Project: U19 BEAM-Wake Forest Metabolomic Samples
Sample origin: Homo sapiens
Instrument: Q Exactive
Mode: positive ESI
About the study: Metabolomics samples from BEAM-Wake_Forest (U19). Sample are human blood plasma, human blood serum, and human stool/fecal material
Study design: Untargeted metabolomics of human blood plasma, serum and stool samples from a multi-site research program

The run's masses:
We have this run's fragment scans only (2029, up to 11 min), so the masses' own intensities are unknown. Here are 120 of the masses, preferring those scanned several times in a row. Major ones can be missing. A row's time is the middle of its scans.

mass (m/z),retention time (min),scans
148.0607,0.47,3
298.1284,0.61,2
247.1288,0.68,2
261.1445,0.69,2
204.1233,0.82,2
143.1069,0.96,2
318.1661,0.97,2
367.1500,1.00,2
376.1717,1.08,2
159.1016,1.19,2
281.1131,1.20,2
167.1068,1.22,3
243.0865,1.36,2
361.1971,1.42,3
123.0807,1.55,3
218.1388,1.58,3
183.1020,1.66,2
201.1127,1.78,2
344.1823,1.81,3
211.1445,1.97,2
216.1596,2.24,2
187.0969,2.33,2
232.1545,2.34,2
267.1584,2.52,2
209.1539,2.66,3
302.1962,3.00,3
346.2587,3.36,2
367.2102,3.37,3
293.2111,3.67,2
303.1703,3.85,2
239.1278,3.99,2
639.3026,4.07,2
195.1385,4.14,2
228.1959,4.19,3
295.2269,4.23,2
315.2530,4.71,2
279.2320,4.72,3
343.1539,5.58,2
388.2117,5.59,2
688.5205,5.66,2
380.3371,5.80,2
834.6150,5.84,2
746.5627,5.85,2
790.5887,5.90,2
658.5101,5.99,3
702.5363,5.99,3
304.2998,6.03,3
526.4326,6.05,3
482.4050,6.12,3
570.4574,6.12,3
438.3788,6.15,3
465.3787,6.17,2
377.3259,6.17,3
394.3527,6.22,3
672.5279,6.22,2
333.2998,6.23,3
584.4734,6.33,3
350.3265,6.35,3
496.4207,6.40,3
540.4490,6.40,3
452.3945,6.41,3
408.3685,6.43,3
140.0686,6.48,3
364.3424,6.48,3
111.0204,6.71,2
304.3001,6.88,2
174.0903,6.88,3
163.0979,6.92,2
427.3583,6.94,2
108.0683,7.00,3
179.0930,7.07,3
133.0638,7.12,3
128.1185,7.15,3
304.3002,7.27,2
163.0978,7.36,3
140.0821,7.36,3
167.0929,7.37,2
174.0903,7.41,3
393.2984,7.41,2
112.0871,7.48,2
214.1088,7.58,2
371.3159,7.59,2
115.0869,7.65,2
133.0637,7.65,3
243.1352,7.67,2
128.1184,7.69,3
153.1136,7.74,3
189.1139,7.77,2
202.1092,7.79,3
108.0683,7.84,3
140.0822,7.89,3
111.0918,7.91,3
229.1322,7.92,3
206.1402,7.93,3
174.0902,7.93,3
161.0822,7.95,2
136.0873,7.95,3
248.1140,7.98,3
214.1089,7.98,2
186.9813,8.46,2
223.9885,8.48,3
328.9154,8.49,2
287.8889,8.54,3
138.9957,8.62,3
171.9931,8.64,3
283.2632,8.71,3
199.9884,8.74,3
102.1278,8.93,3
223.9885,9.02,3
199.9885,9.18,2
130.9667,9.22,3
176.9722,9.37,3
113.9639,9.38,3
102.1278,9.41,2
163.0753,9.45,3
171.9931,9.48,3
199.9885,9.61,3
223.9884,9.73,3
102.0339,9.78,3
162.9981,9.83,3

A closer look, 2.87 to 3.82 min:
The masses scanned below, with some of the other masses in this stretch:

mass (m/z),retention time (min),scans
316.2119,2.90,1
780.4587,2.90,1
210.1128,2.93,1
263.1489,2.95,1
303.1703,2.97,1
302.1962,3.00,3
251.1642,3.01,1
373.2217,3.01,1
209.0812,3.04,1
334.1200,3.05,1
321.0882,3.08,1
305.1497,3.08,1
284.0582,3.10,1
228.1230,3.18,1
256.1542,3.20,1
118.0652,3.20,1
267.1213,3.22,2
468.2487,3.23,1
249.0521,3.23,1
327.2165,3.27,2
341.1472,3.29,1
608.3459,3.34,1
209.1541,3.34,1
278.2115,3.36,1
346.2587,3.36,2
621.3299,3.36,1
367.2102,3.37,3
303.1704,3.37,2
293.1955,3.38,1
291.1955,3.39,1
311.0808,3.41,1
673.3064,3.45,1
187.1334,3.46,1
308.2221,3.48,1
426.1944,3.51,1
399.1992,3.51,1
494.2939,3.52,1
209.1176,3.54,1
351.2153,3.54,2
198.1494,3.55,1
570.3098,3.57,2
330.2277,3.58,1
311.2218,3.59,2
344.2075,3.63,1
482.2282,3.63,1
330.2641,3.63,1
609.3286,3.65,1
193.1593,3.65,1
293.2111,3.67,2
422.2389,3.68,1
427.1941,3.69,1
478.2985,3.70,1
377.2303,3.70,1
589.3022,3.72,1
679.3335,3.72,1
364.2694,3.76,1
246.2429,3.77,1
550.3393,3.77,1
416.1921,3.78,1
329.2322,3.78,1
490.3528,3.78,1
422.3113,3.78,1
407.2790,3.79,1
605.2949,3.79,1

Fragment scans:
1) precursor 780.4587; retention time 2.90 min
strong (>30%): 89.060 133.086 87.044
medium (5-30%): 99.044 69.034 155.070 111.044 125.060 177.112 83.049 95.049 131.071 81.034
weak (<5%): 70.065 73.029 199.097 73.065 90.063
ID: Low-mass fragments fit 155.070 C8H11O3+, 133.086 C6H13O3+, 131.071 C6H11O3+, 125.060 C7H9O2+, 111.044 C6H7O2+, 99.044 C5H7O2+, 95.049 C6H7O+, 89.060 C4H9O2+, 87.044 C4H7O2+, 83.049 C5H7O+, 81.034 C5H5O+, 69.034 C4H5O+. Commonly read as 133.086 (polyethylene glycol unit), 89.060 (polyethylene glycol unit), though other structures fit.

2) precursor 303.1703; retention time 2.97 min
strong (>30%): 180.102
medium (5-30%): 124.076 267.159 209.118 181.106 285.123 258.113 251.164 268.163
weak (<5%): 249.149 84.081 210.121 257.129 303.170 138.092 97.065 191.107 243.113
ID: Ion formula probably C17H23N2O3+. The call may need more than this one scan.
Peaks:
303.170 C17H23N2O3+ (precursor)
258.113 C15H16NO3+
249.149 C15H21O3+
209.118 C12H17O3+
180.102 C10H14NO2+
124.076 C7H10NO+
84.081 C5H10N+

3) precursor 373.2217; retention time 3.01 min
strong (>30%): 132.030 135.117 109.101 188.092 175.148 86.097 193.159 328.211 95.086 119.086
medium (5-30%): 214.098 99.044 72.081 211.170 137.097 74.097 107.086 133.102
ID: Mass differences fit C6H10O5 to 211.170, C6H12O6 to 193.159. Low-mass fragments fit 137.097 C9H13O+, 135.117 C10H15+, 133.102 C10H13+, 119.086 C9H11+, 109.101 C8H13+, 107.086 C8H11+, 99.044 C5H7O2+, 95.086 C7H11+, 86.097 C5H12N+, 74.097 C4H12N+, 72.081 C4H10N+. Commonly read as 86.097 (leucine or isoleucine immonium), though other structures fit.

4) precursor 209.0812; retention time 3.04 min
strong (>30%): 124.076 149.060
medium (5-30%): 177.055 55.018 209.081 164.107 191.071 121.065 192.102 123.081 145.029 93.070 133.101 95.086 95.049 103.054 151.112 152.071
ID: Ion formula C11H13O4+; adduct and structure open.

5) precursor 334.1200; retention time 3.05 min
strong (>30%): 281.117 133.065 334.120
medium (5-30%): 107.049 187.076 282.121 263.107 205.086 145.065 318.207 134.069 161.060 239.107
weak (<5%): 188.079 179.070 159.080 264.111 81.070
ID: Ranked ion formulas (unconfirmed): C17H21NO4P+ 0.87. The first would be C17H20NO4P as [M+H]+. If C17H21NO4P+: assigned product ions: 145.065 C10H9O+, 133.065 C9H9O+, 107.049 C7H7O+.

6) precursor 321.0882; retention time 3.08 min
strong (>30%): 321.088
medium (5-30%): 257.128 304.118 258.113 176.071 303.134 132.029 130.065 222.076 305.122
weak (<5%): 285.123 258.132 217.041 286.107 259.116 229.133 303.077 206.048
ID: Low-mass fragments fit 130.065 C9H8N+. Commonly read as 130.065 (indole methylene), though other structures fit.

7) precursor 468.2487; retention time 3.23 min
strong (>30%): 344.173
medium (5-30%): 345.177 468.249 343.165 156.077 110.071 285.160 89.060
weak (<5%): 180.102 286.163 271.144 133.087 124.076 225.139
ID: Ion formula probably C26H34N3O5+. A better scan would help confirm this.
Peaks:
468.249 C26H34N3O5+ (precursor)
344.173 C19H24N2O4+•
343.165 C19H23N2O4+
285.160 C17H21N2O2+
156.077 C6H10N3O2+
110.071 C5H8N3+

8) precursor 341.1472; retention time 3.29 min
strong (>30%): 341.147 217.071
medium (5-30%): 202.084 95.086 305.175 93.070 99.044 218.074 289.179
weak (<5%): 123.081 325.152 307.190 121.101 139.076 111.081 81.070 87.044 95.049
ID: Ion C17H22N2NaO4+, likely [M+Na]+ of C17H22N2O4; structure open. Another ion of the same compound would help confirm this.
Peaks:
341.147 C17H22N2NaO4+ (precursor)
217.071 C10H12NNaO3+•
202.084 C10H13NNaO2+
139.076 C8H11O2+
123.081 C8H11O+
121.101 C9H13+
111.081 C7H11O+
99.044 C5H7O2+
95.086 C7H11+
95.049 C6H7O+
93.070 C7H9+
87.044 C4H7O2+
81.070 C6H9+

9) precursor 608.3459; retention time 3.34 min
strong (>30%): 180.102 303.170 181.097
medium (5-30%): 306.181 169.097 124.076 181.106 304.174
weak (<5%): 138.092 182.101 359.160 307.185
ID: Low-mass fragments fit 169.097 C8H13N2O2+, 124.076 C7H10NO+.

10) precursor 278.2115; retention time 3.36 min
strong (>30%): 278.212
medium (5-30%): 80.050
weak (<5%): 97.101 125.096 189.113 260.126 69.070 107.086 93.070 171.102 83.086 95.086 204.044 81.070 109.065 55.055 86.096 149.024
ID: [M]+ of C17H28NO2; a weak lead is 12-pyridin-1-ium-1-yldodecanoic acid, O=C(O)CCCCCCCCCCC[n+]1ccccc1 or something close to it.
Possible structures for C17H28NO2 [M]+ (probability):
12-pyridin-1-ium-1-yldodecanoic acid, O=C(O)CCCCCCCCCCC[n+]1ccccc1 (0.40)
something else (0.60)
Peaks:
278.212 C17H28NO2+ (precursor)
125.096 C8H13O+
109.065 C7H9O+
107.086 C8H11+
97.101 C7H13+
95.086 C7H11+
93.070 C7H9+
86.096 C5H12N+
83.086 C6H11+
81.070 C6H9+
80.050 C5H6N+
69.070 C5H9+
55.055 C4H7+

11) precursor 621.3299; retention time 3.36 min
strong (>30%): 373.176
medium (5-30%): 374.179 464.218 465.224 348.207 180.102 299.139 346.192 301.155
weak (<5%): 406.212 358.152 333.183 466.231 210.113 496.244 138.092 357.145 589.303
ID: Ion formula probably C34H45N4O7+.
Peaks:
464.218 C26H30N3O5+
406.212 C24H28N3O3+
373.176 C20H25N2O5+
348.207 C22H26N3O+
346.192 C22H24N3O+
301.155 C17H21N2O3+
299.139 C17H19N2O3+
180.102 C10H14NO2+

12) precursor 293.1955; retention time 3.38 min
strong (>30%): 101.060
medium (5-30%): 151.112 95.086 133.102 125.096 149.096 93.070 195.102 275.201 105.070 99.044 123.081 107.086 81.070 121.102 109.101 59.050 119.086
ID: Ion formula probably C14H29O6+.
Peaks:
195.102 C11H15O3+
151.112 C10H15O+
149.096 C10H13O+
133.102 C10H13+
125.096 C8H13O+
123.081 C8H11O+
121.102 C9H13+
119.086 C9H11+
109.101 C8H13+
107.086 C8H11+
105.070 C8H9+
101.060 C5H9O2+
99.044 C5H7O2+
95.086 C7H11+
93.070 C7H9+
81.070 C6H9+
59.050 C3H7O+

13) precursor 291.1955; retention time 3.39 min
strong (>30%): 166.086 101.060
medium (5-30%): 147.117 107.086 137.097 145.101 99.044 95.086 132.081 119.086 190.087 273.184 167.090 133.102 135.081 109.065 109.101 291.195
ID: Ion C18H27O3+, likely [M+H]+ of C18H26O3; structure open.
Peaks:
291.195 C18H27O3+ (precursor)
147.117 C11H15+
145.101 C11H13+
137.097 C9H13O+
135.081 C9H11O+
133.102 C10H13+
119.086 C9H11+
109.101 C8H13+
109.065 C7H9O+
107.086 C8H11+
101.060 C5H9O2+
99.044 C5H7O2+
95.086 C7H11+

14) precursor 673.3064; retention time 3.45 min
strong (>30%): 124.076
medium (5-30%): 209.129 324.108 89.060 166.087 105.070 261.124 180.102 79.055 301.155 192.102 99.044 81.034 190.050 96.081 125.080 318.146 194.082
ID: Low-mass fragments fit 166.087 C9H12NO2+, 124.076 C7H10NO+, 105.070 C8H9+, 99.044 C5H7O2+, 96.081 C6H10N+, 89.060 C4H9O2+, 81.034 C5H5O+, 79.055 C6H7+.

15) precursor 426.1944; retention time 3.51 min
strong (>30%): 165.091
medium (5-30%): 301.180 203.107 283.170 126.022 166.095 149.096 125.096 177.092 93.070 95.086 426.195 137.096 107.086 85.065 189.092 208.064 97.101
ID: Ion C21H32NO6S+, likely [M+H]+ of C21H31NO6S; structure open.
Peaks:
426.195 C21H32NO6S+ (precursor)
301.180 C19H25O3+
283.170 C19H23O2+
208.064 C7H14NO4S+
203.107 C13H15O2+
189.092 C12H13O2+
177.092 C11H13O2+
165.091 C10H13O2+
149.096 C10H13O+
137.096 C9H13O+
126.022 C2H8NO3S+
125.096 C8H13O+
107.086 C8H11+
97.101 C7H13+
95.086 C7H11+
93.070 C7H9+
85.065 C5H9O+

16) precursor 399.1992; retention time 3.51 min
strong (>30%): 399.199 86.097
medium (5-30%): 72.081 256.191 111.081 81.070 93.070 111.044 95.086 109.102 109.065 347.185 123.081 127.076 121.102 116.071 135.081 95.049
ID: Low-mass fragments fit 135.081 C9H11O+, 127.076 C7H11O2+, 123.081 C8H11O+, 121.102 C9H13+, 116.071 C5H10NO2+, 111.081 C7H11O+, 111.044 C6H7O2+, 109.102 C8H13+, 109.065 C7H9O+, 95.086 C7H11+, 95.049 C6H7O+, 93.070 C7H9+, 86.097 C5H12N+, 81.070 C6H9+, 72.081 C4H10N+. Commonly read as 86.097 (leucine or isoleucine immonium), though other structures fit.

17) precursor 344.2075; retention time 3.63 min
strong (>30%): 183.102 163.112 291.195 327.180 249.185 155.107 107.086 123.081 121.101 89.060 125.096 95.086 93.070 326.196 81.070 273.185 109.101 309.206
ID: Ion formula probably C17H30NO6+.
Peaks:
327.180 C17H27O6+
326.196 C17H28NO5+
249.185 C16H25O2+
183.102 C10H15O3+
163.112 C11H15O+
155.107 C9H15O2+
125.096 C8H13O+
123.081 C8H11O+
121.101 C9H13+
109.101 C8H13+
107.086 C8H11+
95.086 C7H11+
93.070 C7H9+
89.060 C4H9O2+
81.070 C6H9+

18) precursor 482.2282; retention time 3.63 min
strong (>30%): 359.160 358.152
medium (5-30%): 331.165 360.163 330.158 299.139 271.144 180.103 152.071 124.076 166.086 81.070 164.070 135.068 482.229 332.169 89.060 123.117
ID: Ion C26H32N3O6+, likely [M+H]+ of C26H31N3O6; structure open. Likely class: Tetrapyrroles and derivatives.
Peaks:
482.229 C26H32N3O6+ (precursor)
359.160 C19H23N2O5+
358.152 C19H22N2O5+•
331.165 C18H23N2O4+
330.158 C18H22N2O4+•
299.139 C17H19N2O3+
271.144 C16H19N2O2+
180.103 C10H14NO2+
166.086 C9H12NO2+
164.070 C9H10NO2+
152.071 C8H10NO2+
124.076 C7H10NO+
123.117 C9H15+
81.070 C6H9+

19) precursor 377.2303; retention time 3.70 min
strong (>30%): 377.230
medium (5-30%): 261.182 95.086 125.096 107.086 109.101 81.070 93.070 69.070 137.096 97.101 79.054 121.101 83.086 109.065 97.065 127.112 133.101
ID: Ion formula probably C20H34NaO5+. Another ion of the same compound would help confirm this.
Peaks:
377.230 C20H34NaO5+ (precursor)
261.182 C15H26NaO2+
137.096 C9H13O+
133.101 C10H13+
127.112 C8H15O+
125.096 C8H13O+
121.101 C9H13+
109.101 C8H13+
109.065 C7H9O+
107.086 C8H11+
97.101 C7H13+
97.065 C6H9O+
95.086 C7H11+
93.070 C7H9+
83.086 C6H11+
81.070 C6H9+
79.054 C6H7+
69.070 C5H9+

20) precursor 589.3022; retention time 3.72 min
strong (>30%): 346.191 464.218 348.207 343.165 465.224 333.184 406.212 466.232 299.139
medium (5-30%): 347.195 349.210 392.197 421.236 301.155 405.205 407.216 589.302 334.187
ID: Ion C33H41N4O6+, likely [M+H]+ of C33H40N4O6; structure open. Likely class: Tetrapyrroles and derivatives.
Possible structures for C33H40N4O6 [M+H]+ (probability):
CC=C1C(=CC2=NC(=Cc3[nH]c(CC4NC(=O)C(CC)=C4C)c(C)c3CCC(=O)O)C(CCC(=O)O)=C2C)NC(=O)C1C (in silico) (0.13)
something else (0.87)
Peaks:
589.302 C33H41N4O6+ (precursor)
464.218 C26H30N3O5+
421.236 C25H31N3O3+•
406.212 C24H28N3O3+
405.205 C24H27N3O3+•
392.197 C23H26N3O3+
348.207 C22H26N3O+
346.191 C22H24N3O+
343.165 C19H23N2O4+
333.184 C21H23N3O+•
301.155 C17H21N2O3+
299.139 C17H19N2O3+

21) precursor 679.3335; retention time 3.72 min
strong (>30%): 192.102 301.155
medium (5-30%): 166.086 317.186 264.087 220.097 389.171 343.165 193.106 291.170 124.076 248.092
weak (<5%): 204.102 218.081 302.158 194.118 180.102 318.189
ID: Low-mass fragments fit 124.076 C7H10NO+. Ranked ion formulas (unconfirmed): C36H47N4O9+ 0.11.

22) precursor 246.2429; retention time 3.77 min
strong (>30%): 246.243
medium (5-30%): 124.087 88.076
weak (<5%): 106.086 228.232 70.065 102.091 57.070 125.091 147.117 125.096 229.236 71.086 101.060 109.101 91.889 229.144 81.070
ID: Ion formula C14H32NO2+; adduct and structure open.

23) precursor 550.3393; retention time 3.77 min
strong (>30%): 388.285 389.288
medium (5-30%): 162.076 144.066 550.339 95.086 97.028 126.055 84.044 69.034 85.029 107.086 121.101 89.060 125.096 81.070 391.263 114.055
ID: Low-mass fragments fit 162.076 C6H12NO4+, 144.066 C6H10NO3+, 126.055 C6H8NO2+, 125.096 C8H13O+, 121.101 C9H13+, 114.055 C5H8NO2+, 107.086 C8H11+, 97.028 C5H5O2+, 95.086 C7H11+, 89.060 C4H9O2+, 85.029 C4H5O2+, 84.044 C4H6NO+, 81.070 C6H9+, 69.034 C4H5O+. Ranked ion formulas (unconfirmed): C27H52NO8S+ 0.25.

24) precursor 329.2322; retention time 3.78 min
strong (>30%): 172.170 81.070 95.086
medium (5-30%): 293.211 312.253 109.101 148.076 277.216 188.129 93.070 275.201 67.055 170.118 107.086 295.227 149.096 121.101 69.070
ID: Ion formula C18H33O5+; adduct and structure open.
Peaks:
293.211 C18H29O3+
275.201 C18H27O2+
149.096 C10H13O+
121.101 C9H13+
109.101 C8H13+
107.086 C8H11+
95.086 C7H11+
93.070 C7H9+
81.070 C6H9+
69.070 C5H9+
67.055 C5H7+

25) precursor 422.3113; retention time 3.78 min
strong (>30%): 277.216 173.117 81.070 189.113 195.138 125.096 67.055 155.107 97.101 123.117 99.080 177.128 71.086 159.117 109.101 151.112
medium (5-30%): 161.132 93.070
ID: Probably MG 18:1;O3, C21H40O7, as [M+NH4]+.
Peaks:
277.216 C18H29O2+
195.138 C12H19O2+
189.113 C9H17O4+
177.128 C12H17O+
173.117 C9H17O3+
161.132 C12H17+
159.117 C12H15+
155.107 C9H15O2+
151.112 C10H15O+
125.096 C8H13O+
123.117 C9H15+
109.101 C8H13+
99.080 C6H11O+
97.101 C7H13+
93.070 C7H9+
81.070 C6H9+
71.086 C5H11+
67.055 C5H7+

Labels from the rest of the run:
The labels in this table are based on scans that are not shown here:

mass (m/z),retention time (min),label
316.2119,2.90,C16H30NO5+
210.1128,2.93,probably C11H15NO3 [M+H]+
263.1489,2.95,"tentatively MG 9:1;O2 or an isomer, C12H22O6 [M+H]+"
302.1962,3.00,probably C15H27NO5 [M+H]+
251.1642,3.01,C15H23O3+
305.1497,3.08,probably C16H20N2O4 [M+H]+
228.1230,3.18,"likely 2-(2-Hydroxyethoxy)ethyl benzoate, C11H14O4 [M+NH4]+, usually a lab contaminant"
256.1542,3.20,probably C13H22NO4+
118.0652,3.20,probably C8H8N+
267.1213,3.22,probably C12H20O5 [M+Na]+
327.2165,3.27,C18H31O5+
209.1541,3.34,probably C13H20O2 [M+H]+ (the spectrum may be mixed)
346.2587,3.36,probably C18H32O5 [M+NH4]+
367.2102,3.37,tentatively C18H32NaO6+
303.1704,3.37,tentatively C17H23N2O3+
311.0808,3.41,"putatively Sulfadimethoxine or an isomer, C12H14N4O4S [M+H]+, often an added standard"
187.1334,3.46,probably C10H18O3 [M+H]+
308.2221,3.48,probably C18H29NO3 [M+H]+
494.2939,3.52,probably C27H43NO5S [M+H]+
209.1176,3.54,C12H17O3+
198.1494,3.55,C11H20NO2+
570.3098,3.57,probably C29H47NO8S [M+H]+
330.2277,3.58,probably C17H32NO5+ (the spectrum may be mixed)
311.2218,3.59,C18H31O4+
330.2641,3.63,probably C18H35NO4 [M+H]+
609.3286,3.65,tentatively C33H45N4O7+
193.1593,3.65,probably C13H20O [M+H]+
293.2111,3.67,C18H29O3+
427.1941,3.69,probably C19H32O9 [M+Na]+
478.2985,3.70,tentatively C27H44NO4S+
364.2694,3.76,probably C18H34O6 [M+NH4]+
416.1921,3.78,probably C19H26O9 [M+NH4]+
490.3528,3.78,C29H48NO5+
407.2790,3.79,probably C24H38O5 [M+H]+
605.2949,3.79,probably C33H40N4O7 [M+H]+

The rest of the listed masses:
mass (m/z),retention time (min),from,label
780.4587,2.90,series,"probably an ethoxylated polymer, in a series 44.026 Da apart in neutral mass"
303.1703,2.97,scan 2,tentatively C17H23N2O3+
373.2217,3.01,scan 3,unknown
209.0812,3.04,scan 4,probably C11H13O4+
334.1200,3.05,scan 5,unknown
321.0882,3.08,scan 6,unknown
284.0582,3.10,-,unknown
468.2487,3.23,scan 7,tentatively C26H34N3O5+
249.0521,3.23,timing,"probably [M+K]+ of the molecule that gives 228.1230 (likely 2-(2-Hydroxyethoxy)ethyl benzoate), usually a lab contaminant"
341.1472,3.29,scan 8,probably C17H22N2O4 [M+Na]+
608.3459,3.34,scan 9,unknown
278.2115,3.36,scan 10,"tentatively 12-pyridin-1-ium-1-yldodecanoic acid or an isomer, C17H28NO2 [M]+"
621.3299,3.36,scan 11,tentatively C34H45N4O7+
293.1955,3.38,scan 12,tentatively C14H29O6+
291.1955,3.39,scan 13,probably C18H26O3 [M+H]+
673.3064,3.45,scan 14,unknown
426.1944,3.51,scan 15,probably C21H31NO6S [M+H]+
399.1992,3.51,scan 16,unknown
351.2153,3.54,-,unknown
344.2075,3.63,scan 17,tentatively C17H30NO6+
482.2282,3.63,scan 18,probably C26H31N3O6 [M+H]+
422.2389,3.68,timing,probably [M+NH4]+ of the molecule that gives 427.1941 (C19H32O9)
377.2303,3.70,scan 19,tentatively C20H34NaO5+
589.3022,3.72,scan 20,probably C33H40N4O6 [M+H]+
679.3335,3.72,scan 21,unknown
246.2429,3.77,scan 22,probably C14H32NO2+
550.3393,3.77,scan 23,unknown
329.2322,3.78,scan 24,C18H33O5+
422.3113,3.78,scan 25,"likely MG 18:1;O3, C21H40O7 [M+NH4]+"

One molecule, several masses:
- At 3.18 min, 2 masses probably come from one molecule, likely 2-(2-Hydroxyethoxy)ethyl benzoate (C11H14O4), usually a lab contaminant: 228.1230 [M+NH4]+ and 249.0521 [M+K]+.
- At 3.69 min, 2 masses probably come from one molecule, C19H32O9: 427.1941 [M+Na]+ and 422.2389 [M+NH4]+.